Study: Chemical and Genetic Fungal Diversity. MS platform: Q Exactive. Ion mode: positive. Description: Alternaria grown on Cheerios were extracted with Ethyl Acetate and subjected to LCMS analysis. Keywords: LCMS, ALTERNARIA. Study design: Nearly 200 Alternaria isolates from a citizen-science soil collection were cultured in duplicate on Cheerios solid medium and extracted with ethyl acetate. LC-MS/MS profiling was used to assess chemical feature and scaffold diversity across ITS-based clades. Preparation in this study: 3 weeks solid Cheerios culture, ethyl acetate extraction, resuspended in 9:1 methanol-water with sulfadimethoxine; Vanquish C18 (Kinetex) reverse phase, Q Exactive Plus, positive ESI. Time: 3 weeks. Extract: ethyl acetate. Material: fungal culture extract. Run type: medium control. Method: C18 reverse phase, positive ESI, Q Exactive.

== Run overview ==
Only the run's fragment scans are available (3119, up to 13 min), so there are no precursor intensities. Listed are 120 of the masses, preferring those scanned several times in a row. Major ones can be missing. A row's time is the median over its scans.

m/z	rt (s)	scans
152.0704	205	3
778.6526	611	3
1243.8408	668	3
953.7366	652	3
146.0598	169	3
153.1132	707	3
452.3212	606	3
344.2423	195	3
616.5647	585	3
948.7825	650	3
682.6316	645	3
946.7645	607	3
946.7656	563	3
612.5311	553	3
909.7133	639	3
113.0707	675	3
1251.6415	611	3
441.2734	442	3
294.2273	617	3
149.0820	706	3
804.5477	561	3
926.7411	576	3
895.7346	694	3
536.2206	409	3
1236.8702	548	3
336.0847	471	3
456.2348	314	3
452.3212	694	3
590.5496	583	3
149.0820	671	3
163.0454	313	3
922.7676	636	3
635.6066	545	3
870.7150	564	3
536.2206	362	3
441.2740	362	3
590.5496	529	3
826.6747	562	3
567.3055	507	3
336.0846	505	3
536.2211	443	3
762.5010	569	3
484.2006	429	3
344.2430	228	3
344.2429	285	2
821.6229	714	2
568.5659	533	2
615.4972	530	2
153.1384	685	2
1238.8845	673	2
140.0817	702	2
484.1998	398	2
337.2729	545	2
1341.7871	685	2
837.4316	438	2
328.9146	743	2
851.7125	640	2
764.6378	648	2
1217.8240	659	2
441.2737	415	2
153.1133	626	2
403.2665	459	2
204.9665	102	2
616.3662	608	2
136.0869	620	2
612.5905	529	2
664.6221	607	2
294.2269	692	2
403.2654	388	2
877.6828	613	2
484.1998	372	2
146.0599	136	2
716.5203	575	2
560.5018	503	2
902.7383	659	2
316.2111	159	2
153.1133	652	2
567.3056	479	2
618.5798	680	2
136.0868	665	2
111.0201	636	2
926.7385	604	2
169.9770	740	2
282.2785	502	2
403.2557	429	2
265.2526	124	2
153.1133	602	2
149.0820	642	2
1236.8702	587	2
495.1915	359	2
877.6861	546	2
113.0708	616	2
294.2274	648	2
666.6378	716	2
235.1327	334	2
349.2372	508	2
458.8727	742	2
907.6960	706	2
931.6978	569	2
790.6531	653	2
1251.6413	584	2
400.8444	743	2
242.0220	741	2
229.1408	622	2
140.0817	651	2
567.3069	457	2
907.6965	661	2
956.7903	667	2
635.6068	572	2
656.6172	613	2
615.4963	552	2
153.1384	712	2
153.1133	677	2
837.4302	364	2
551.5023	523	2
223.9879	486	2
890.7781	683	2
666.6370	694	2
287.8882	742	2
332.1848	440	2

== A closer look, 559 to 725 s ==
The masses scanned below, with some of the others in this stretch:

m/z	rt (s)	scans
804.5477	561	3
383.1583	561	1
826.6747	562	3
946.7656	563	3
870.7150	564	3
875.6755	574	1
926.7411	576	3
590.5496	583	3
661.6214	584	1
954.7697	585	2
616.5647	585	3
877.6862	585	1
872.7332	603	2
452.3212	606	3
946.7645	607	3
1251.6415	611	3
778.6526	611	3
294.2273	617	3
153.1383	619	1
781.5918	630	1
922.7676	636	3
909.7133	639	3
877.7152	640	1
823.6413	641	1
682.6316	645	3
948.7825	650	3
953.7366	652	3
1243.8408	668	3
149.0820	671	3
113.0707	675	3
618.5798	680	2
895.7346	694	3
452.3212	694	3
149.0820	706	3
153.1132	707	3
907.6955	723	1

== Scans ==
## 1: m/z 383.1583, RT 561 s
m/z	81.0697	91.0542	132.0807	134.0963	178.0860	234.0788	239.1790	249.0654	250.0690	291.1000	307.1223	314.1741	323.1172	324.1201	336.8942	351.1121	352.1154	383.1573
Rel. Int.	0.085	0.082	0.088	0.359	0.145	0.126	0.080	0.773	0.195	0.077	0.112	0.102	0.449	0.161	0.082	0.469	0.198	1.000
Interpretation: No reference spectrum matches. No confident formula. By mass alone: 134.0963 C9H12N+, 132.0807 C9H10N+, 91.0542 C7H7+, 81.0697 C6H9+.

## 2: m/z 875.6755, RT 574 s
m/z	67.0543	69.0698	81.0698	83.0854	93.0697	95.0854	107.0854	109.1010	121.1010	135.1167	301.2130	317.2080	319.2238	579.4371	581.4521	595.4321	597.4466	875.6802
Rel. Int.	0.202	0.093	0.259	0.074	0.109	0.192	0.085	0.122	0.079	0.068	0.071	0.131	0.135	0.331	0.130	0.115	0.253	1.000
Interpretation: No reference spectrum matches. No confident formula. By mass alone: 109.1010 C8H13+, 95.0854 C7H11+, 93.0697 C7H9+, 81.0698 C6H9+, 67.0543 C5H7+.

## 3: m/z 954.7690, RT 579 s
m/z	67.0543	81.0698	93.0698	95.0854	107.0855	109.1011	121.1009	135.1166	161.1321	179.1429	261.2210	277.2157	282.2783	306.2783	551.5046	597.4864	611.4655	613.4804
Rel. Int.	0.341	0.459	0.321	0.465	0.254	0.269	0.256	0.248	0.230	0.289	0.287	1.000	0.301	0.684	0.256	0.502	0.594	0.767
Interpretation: Tentative composition C57H105NNaO8+. This ion alone may not settle the call. (p = 0.74)

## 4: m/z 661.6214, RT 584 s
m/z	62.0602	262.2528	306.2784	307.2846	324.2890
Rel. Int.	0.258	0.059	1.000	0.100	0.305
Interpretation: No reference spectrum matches. Ranked ion formulas (unconfirmed): C42H81N2O3+, score 0.53. Top candidate: [M+H]+ of C42H80N2O3. By mass alone: 62.0602 C2H8NO+.

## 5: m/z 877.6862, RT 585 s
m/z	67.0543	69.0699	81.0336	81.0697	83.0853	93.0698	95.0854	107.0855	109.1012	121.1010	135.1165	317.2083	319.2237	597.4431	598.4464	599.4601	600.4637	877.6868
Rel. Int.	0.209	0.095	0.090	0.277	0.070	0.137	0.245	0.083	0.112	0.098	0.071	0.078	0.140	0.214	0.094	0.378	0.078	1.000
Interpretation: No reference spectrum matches. No confident formula. By mass alone: 109.1012 C8H13+, 95.0854 C7H11+, 93.0698 C7H9+, 81.0697 C6H9+, 67.0543 C5H7+.

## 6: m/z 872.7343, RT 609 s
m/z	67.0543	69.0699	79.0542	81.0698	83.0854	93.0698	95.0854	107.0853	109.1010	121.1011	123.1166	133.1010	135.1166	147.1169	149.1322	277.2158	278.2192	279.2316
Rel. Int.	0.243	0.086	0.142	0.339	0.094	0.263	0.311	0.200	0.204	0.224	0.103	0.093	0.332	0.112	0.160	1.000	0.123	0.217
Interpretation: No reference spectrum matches. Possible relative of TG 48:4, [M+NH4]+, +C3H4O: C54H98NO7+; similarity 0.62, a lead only. No confident formula. By mass alone: 135.1166 C10H15+, 95.0854 C7H11+, 93.0698 C7H9+, 81.0698 C6H9+, 67.0543 C5H7+.

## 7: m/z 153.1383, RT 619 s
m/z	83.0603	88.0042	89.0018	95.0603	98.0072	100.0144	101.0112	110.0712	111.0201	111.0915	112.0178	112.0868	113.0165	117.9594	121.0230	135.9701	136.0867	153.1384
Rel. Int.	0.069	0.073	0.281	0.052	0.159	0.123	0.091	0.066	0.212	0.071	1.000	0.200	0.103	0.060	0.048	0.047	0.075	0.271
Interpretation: Ion formula C9H17N2+; adduct and structure open. This ion alone may not settle the call. Some main peaks are unassigned, so the spectrum may be mixed.

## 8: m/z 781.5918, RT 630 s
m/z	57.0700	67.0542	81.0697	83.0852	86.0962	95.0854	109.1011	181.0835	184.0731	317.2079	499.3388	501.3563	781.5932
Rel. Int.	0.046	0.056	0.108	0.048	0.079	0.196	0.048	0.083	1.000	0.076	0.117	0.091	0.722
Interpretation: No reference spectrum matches. No confident formula. By mass alone: 95.0854 C7H11+, 86.0962 C5H12N+, 81.0697 C6H9+, 67.0542 C5H7+.

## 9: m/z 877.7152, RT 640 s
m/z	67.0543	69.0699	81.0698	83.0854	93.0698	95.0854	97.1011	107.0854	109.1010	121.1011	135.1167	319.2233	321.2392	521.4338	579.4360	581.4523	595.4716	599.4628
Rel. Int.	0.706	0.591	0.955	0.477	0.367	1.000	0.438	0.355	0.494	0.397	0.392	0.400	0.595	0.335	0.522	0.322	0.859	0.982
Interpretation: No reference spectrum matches. No confident formula. By mass alone: 109.1010 C8H13+, 95.0854 C7H11+, 81.0698 C6H9+, 69.0699 C5H9+, 67.0543 C5H7+.

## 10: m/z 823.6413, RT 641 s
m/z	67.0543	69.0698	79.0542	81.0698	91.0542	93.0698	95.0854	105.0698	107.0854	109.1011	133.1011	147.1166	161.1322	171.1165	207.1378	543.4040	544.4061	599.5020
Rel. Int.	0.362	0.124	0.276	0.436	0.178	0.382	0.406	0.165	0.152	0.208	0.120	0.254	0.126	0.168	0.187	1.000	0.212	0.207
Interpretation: Tentative composition C52H87O7+. This ion alone may not settle the call. (p = 0.68)

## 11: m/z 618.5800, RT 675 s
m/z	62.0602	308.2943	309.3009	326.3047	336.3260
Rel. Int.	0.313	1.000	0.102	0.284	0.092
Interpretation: A weak lead: Cer 38:0;O2, C38H77NO3, [M+Na]+. This ion alone may not settle the call. (p = 0.60)

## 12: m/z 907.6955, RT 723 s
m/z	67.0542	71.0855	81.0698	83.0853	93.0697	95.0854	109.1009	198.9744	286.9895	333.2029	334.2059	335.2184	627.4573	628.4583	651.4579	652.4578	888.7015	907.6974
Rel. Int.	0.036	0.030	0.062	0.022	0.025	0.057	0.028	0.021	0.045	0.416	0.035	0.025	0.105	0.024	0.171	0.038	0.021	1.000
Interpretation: Tentative composition C55H96NaO8+.

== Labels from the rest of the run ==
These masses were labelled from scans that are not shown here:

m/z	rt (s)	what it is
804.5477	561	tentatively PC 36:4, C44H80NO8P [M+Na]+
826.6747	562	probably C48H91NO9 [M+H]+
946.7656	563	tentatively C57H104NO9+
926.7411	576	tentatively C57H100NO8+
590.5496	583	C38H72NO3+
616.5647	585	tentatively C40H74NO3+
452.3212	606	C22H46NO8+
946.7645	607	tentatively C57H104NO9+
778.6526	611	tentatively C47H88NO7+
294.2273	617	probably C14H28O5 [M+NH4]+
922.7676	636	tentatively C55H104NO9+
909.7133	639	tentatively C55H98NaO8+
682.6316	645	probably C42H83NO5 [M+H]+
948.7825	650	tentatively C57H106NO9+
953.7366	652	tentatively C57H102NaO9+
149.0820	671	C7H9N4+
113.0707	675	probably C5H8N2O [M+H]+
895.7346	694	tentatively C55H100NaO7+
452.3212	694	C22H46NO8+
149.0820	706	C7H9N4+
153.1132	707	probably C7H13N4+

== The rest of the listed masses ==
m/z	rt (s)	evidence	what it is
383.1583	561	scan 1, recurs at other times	unknown (perhaps background, or a peak's tail)
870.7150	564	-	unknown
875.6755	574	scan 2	unknown
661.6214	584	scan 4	unknown
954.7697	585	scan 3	tentatively C57H105NNaO8+
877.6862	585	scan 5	unknown
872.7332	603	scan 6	unknown
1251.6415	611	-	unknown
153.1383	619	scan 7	probably C9H17N2+ (the spectrum may be mixed)
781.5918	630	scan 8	unknown
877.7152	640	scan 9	unknown
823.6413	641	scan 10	tentatively C52H87O7+
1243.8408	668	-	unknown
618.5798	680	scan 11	tentatively Cer 38:0;O2, C38H77NO3 [M+Na]+
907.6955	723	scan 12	tentatively C55H96NaO8+